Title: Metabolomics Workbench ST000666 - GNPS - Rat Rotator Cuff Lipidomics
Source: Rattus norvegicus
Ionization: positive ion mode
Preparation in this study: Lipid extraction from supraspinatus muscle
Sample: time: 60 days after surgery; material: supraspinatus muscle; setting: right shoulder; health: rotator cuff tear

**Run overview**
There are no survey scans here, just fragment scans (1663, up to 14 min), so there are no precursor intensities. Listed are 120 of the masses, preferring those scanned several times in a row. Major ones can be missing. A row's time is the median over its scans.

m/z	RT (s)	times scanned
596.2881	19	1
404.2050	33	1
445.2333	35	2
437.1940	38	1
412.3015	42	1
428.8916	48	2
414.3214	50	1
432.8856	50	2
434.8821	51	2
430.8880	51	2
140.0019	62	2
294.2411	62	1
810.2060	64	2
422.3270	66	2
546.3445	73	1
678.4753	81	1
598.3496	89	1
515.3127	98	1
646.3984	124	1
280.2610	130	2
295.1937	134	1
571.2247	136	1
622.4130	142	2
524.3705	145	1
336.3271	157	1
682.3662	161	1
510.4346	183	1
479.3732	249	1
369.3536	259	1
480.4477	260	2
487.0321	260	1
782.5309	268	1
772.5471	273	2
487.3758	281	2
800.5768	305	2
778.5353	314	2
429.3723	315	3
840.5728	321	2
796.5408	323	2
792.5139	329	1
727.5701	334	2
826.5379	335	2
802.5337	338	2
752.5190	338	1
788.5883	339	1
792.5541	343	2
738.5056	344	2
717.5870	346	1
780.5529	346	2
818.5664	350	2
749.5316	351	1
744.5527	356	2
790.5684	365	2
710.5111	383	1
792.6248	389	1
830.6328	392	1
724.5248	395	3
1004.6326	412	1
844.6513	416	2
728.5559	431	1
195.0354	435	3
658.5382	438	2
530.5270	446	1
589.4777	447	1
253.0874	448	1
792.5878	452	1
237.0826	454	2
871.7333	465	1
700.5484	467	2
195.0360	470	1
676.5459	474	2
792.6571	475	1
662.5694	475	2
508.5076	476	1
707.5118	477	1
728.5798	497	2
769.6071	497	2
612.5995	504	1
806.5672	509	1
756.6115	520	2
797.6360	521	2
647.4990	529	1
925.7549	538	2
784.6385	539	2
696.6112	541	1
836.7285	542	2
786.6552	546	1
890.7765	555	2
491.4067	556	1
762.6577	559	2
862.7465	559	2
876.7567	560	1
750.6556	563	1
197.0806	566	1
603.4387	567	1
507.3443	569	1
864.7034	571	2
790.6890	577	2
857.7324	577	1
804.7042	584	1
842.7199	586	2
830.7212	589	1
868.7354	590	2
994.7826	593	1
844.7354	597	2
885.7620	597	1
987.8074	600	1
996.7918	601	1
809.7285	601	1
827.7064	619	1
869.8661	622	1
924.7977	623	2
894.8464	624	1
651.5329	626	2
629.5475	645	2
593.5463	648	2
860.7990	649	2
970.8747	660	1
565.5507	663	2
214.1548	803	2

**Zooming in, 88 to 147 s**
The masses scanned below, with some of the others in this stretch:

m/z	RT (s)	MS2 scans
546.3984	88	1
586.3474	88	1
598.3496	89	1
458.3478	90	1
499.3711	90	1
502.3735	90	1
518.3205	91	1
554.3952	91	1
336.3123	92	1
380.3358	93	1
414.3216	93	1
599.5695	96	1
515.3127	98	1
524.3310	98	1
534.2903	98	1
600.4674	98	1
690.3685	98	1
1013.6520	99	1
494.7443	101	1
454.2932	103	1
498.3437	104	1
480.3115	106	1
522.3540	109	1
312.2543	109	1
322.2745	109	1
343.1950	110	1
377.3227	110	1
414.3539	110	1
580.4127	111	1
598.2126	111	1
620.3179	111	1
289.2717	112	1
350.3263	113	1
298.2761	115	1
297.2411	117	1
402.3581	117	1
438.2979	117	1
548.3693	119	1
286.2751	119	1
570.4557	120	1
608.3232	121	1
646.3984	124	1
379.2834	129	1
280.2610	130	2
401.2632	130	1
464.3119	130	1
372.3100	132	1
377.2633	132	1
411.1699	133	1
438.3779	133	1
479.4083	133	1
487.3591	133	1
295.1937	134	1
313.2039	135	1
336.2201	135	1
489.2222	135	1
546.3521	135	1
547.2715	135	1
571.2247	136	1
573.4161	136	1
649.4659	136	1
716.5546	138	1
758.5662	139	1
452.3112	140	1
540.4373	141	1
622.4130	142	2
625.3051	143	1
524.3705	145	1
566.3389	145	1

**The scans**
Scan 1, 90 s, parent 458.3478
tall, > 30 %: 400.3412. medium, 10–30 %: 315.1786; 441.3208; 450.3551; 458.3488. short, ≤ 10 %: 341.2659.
The ion is C25H48NO6+.
Peaks: 315.1786 C16H27O6+ | 400.3412 C23H46NO4+ (C2H2O2 lost) | 441.3208 C25H45O6+ (NH3 lost) | 458.3488 C25H48NO6+ (precursor)

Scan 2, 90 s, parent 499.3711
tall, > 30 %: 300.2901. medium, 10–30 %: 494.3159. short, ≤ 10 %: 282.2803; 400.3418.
Best ion formula, uncertain: C27H51N2O6+. This ion alone may not settle the call.
Peaks: 282.2803 C18H36NO+ | 300.2901 C18H38NO2+ | 400.3418 C23H46NO4+ (C4H5NO2 lost)

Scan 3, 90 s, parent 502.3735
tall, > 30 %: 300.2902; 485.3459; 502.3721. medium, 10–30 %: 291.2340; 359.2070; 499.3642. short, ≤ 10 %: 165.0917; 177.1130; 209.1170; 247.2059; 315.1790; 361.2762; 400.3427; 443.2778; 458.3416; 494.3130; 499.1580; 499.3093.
Best ion formula, uncertain: C27H52NO7+. A better scan would help confirm this.
Peaks: 165.0917 C10H13O2+ | 209.1170 C12H17O3+ | 247.2059 C17H27O+ | 300.2902 C18H38NO2+ | 315.1790 C16H27O6+ | 359.2070 C18H31O7+ | 400.3427 C23H46NO4+ | 485.3459 C27H49O7+ (NH3 lost) | 502.3721 C27H52NO7+ (precursor)

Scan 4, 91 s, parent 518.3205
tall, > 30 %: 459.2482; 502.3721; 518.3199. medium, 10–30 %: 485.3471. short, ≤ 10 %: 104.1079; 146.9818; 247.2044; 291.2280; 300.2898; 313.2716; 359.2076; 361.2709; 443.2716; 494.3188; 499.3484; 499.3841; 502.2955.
Tentatively the lipid LPC 16:0 (C24H50NO7P, [M+Na]+).

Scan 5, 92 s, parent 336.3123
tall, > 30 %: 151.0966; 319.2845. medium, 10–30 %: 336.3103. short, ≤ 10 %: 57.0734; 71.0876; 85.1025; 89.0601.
Tentatively Triethylene Glycol Monododecyl Ether, CCCCCCCCCCCCOCCOCCOCCO or a related isomer (C18H38O4, [M+NH4]+). Likely class: Organooxygen compounds.
Peaks: 151.0966 C6H15O4+ | 319.2845 C18H39O4+ (NH3 lost) | 336.3103 C18H42NO4+ (precursor)

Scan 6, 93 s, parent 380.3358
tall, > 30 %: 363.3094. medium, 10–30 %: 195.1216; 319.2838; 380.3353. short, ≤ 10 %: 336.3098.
[M+NH4]+ of C20H42O5; probably 3,6,9,12-Tetraoxatetracosan-1-ol, CCCCCCCCCCCCOCCOCCOCCOCCO or a near isomer. Likely class: Organooxygen compounds.
Peaks: 195.1216 C8H19O5+ | 319.2838 C18H39O4+ (C2H7NO lost) | 363.3094 C20H43O5+ (NH3 lost) | 380.3353 C20H46NO5+ (precursor)

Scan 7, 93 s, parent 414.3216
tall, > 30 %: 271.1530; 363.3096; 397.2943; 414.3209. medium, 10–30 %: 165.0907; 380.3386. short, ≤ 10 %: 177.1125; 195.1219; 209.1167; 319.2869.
Tentative formulas, best first: C23H44NO5+, score 0.68. Under C23H44NO5+: fragment formulas: 397.2943 C23H41O5+, 271.1530 C14H23O5+, 209.1167 C12H17O3+, 195.1219 C8H19O5+, 165.0907 C10H13O2+. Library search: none.

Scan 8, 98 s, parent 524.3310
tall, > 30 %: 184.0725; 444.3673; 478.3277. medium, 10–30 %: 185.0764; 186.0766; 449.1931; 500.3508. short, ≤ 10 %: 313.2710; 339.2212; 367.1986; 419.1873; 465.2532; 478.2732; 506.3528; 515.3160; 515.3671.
Best ion formula, uncertain: C25H51NO8P+. Likely class: Glycerophospholipids.
Peaks: 184.0725 C5H15NO4P+ | 444.3673 C25H50NO5+ (HPO3 lost) | 478.3277 C24H49NO6P+ (CH2O2 lost)

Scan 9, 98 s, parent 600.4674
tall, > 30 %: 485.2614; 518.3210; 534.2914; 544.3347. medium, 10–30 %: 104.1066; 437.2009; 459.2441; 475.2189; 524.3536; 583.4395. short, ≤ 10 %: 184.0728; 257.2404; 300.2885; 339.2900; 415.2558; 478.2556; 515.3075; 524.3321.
Best ion formula, uncertain: C30H66NO10+. A better scan would help confirm this.

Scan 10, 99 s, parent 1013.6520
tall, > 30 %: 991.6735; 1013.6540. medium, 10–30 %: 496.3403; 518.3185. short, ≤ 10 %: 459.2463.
Best ion formula, uncertain: C48H100N2NaO14P2+.

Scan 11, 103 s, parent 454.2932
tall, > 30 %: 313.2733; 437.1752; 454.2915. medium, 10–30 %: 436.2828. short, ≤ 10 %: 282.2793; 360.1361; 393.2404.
Lipid: LPE 16:0 (C21H44NO7P, [M+H]+).
Peaks: 282.2793 C18H36NO+ | 313.2733 C19H37O3+ | 393.2404 C19H38O6P+ (C2H7NO lost) | 436.2828 C21H43NO6P+ (H2O lost) | 454.2915 C21H45NO7P+ (precursor)

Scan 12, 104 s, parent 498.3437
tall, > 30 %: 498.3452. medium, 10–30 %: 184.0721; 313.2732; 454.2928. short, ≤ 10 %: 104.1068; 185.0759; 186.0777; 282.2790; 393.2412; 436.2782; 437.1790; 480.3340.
Best ion formula, uncertain: C24H51NO7P+. What was isolated is the M+2 isotope of that ion.

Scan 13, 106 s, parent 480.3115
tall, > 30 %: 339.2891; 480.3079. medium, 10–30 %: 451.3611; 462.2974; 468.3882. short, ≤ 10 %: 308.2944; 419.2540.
Tentative formulas, best first: C30H42NO4+, score 0.61. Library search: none.

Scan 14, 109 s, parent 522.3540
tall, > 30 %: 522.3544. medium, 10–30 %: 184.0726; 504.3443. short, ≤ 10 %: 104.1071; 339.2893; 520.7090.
[M+H]+ of LPC 18:1, C26H52NO7P (rule-based lipid annotation).
Peaks: 104.1071 C5H14NO+ | 184.0726 C5H15NO4P+ | 339.2893 C21H39O3+ | 504.3443 C26H51NO6P+ (H2O lost) | 522.3544 C26H53NO7P+ (precursor)

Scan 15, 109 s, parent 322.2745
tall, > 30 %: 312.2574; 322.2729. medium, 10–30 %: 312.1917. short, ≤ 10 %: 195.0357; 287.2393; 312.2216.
Best ion formula, uncertain: C20H36NO2+. A better scan would help confirm this. Much of the strong signal is not assigned to this ion.

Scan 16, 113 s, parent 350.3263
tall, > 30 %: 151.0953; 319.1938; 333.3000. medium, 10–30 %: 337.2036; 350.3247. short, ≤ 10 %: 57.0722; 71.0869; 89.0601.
Losses from the precursor: NH3 to 333.3000. Low-mass fragments fit 89.0601 C4H9O2+. No confident formula. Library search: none.

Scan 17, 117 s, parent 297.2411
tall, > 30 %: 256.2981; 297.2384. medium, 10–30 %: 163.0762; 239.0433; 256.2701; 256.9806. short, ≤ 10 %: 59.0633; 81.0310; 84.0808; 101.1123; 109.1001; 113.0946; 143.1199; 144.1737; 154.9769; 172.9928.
Low-mass fragments fit 144.1737 C9H22N+, 84.0808 C5H10N+. No confident formula. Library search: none.

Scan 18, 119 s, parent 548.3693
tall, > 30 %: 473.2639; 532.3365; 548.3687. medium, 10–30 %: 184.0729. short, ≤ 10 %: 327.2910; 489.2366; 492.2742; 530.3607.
C28H55NO7P+; most likely C28H54NO7P as [M+H]+. No structure assigned. Likely class: Glycerophospholipids.
Peaks: 184.0729 C5H15NO4P+ | 530.3607 C28H53NO6P+ (H2O lost) | 532.3365 C27H51NO7P+ (CH4 lost) | 548.3687 C28H55NO7P+ (precursor)

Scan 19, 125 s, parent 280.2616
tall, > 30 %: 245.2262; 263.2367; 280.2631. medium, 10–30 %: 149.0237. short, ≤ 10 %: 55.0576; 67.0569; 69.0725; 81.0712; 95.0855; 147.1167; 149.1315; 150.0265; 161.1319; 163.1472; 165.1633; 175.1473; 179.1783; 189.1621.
The ion is C18H34NO+.
Peaks: 95.0855 C7H11+ | 147.1167 C11H15+ | 149.1315 C11H17+ | 163.1472 C12H19+ | 165.1633 C12H21+ | 179.1783 C13H23+ | 245.2262 C18H29+ (H2O + NH3 lost) | 263.2367 C18H31O+ (NH3 lost) | 280.2631 C18H34NO+ (precursor)

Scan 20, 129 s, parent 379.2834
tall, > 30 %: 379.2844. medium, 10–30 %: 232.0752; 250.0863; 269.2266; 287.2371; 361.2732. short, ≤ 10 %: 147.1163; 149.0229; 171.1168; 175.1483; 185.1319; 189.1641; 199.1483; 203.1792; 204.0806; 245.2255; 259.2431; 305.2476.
Tentatively the lipid MG 20:4 (C23H38O4, [M+H]+).
Peaks: 147.1163 C11H15+ | 149.0229 C8H5O3+ | 171.1168 C13H15+ | 175.1483 C13H19+ | 185.1319 C14H17+ | 189.1641 C14H21+ | 199.1483 C15H19+ | 203.1792 C15H23+ | 245.2255 C18H29+ | 259.2431 C19H31+ | 269.2266 C20H29+ | 287.2371 C20H31O+ (C3H8O3 lost) | 305.2476 C20H33O2+ (C3H6O2 lost) | 361.2732 C23H37O3+ (H2O lost) | 379.2844 C23H39O4+ (precursor)

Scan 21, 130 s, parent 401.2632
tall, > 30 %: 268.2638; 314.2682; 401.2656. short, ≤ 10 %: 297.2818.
The ion is C23H38NaO4+. This ion alone may not settle the call. Much of the strong signal is not assigned to this ion.

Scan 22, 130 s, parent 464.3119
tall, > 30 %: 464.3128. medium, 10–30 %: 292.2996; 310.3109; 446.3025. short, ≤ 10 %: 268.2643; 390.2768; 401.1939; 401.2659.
Lipid LPE O-18:2 (C23H46NO6P, [M+H]+); chains and positions are not fixed.
Peaks: 268.2643 C17H34NO+ | 292.2996 C20H38N+ | 310.3109 C20H40NO+ | 390.2768 C20H41NO4P+ (C3H6O2 lost) | 446.3025 C23H45NO5P+ (H2O lost) | 464.3128 C23H47NO6P+ (precursor)

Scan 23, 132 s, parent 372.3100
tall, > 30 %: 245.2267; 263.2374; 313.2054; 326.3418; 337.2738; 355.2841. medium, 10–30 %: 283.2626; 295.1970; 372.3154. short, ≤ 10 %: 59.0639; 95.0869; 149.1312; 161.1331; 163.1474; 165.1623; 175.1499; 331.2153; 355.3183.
Best ion formula, uncertain: C21H42NO4+. This ion alone may not settle the call.
Peaks: 161.1331 C12H17+ | 163.1474 C12H19+ | 245.2267 C18H29+ | 263.2374 C18H31O+ | 283.2626 C18H35O2+ (C3H7NO2 lost) | 337.2738 C21H37O3+ (H2O + NH3 lost) | 355.2841 C21H39O4+ (NH3 lost)

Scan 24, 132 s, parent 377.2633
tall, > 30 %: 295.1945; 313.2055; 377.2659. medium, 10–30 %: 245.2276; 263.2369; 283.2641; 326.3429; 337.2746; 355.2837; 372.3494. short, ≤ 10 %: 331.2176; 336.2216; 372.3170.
Best ion formula, uncertain: C21H38NaO4+. This ion alone may not settle the call. Much of the strong signal is not assigned to this ion.

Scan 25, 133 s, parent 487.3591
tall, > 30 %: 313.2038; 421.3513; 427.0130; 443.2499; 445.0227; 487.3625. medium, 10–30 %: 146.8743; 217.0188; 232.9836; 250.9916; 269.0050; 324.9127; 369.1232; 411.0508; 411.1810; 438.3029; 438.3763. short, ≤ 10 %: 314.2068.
Best ion formula, uncertain: C25H52NaO7+. This ion alone may not settle the call. Much of the strong signal is not assigned to this ion.

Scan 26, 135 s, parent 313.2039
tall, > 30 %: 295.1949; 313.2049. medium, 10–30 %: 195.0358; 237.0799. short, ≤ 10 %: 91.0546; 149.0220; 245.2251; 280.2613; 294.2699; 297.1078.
Losses from the precursor: H2O to 295.1949. Low-mass fragments fit 91.0546 C7H7+. No confident formula. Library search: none.

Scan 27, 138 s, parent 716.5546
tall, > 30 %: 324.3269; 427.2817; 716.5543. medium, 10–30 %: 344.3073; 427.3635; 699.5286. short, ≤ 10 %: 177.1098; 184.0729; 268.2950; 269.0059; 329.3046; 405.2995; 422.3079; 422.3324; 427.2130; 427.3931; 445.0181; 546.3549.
Losses from the precursor: NH3 to 699.5286. Tentative formulas, best first: C42H74N3O6+, score 0.53. If right, neutral C42H70N2O6, [M+NH4]+. Under C42H74N3O6+: fragments: 699.5286 C42H71N2O6+, 546.3549 C30H48N3O6+, 427.3931 C30H51O+, 405.2995 C25H41O4+, 329.3046 C20H41O3+, 324.3269 C21H42NO+. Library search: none.

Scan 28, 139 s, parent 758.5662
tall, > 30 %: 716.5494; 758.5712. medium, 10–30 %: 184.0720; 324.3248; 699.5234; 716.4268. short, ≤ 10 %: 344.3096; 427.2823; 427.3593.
The ion is C42H81NO8P+.

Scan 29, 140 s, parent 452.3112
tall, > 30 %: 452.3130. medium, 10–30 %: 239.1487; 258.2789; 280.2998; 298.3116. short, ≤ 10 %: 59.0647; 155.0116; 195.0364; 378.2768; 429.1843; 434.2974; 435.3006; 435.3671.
Lipid LPE O-17:1 (C22H46NO6P, [M+H]+); chains and positions are not fixed.
Peaks: 258.2789 C16H36NO+ | 280.2998 C19H38N+ | 298.3116 C19H40NO+ | 378.2768 C19H41NO4P+ (C3H6O2 lost) | 452.3130 C22H47NO6P+ (precursor)

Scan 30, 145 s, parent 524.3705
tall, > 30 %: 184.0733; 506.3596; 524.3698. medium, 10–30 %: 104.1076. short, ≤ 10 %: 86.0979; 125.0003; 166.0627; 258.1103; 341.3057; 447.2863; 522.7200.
Fragments are those of a lysophosphatidylcholine. Mass fits LPC 18:0, C26H54NO7P, as [M+H]+.
Peaks: 104.1076 C5H14NO+ | 125.0003 C2H6O4P+ | 166.0627 C5H13NO3P+ | 184.0733 C5H15NO4P+ | 258.1103 C8H21NO6P+ | 341.3057 C21H41O3+ | 447.2863 C23H44O6P+ | 506.3596 C26H53NO6P+ (H2O lost) | 524.3698 C26H55NO7P+ (precursor)

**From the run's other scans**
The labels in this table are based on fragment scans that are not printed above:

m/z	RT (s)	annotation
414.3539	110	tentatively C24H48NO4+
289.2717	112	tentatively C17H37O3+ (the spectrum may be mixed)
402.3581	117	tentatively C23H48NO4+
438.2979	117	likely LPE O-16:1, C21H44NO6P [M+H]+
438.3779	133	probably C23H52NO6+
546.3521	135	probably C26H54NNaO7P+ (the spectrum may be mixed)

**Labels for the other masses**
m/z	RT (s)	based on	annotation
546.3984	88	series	likely an ethoxylated polymer, in a series 44.026 Da apart in neutral mass
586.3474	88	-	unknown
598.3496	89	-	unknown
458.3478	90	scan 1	C25H48NO6+, in a PEG-type series, so probably a contaminant
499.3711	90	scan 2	tentatively C27H51N2O6+
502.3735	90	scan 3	tentatively C27H52NO7+, in a PEG-type series, so probably a contaminant
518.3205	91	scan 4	tentatively LPC 16:0, C24H50NO7P [M+Na]+
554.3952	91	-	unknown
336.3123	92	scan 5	tentatively Triethylene Glycol Monododecyl Ether or an isomer, C18H38O4 [M+NH4]+, usually a lab contaminant
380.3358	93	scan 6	likely 3,6,9,12-Tetraoxatetracosan-1-ol or an isomer, C20H42O5 [M+NH4]+, usually a lab contaminant
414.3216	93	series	likely an ethoxylated polymer, in a series 44.026 Da apart in neutral mass
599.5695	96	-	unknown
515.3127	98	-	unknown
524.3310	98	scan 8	tentatively C25H51NO8P+
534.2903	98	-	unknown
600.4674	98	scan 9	tentatively C30H66NO10+
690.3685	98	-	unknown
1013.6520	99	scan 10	tentatively C48H100N2NaO14P2+
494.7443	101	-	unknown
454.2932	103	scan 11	LPE 16:0, C21H44NO7P [M+H]+
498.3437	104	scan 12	perhaps an isotope peak of C24H51NO7P+
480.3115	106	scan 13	unknown
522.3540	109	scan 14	LPC 18:1, C26H52NO7P [M+H]+
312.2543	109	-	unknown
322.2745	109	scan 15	tentatively C20H36NO2+ (the spectrum may be mixed)
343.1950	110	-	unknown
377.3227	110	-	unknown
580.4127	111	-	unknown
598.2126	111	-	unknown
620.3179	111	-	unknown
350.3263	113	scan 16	unknown
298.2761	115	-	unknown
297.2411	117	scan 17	unknown
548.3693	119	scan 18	probably C28H54NO7P [M+H]+
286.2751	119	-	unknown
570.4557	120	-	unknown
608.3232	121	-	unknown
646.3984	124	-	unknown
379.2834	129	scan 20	tentatively MG 20:4, C23H38O4 [M+H]+
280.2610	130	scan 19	C18H34NO+
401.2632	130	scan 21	probably C23H38NaO4+ (the spectrum may be mixed)
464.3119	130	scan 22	LPE O-18:2, C23H46NO6P [M+H]+
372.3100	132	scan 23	tentatively C21H42NO4+
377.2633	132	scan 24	tentatively C21H38NaO4+ (the spectrum may be mixed)
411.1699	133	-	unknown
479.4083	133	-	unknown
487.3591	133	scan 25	tentatively C25H52NaO7+ (the spectrum may be mixed)
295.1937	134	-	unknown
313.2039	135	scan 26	unknown
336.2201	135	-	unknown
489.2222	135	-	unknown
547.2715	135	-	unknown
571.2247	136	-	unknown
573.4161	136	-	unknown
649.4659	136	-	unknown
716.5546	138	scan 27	unknown
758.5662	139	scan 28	probably C42H81NO8P+
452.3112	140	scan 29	LPE O-17:1, C22H46NO6P [M+H]+
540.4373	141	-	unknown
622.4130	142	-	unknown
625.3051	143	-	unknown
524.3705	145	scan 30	LPC 18:0, C26H54NO7P [M+H]+
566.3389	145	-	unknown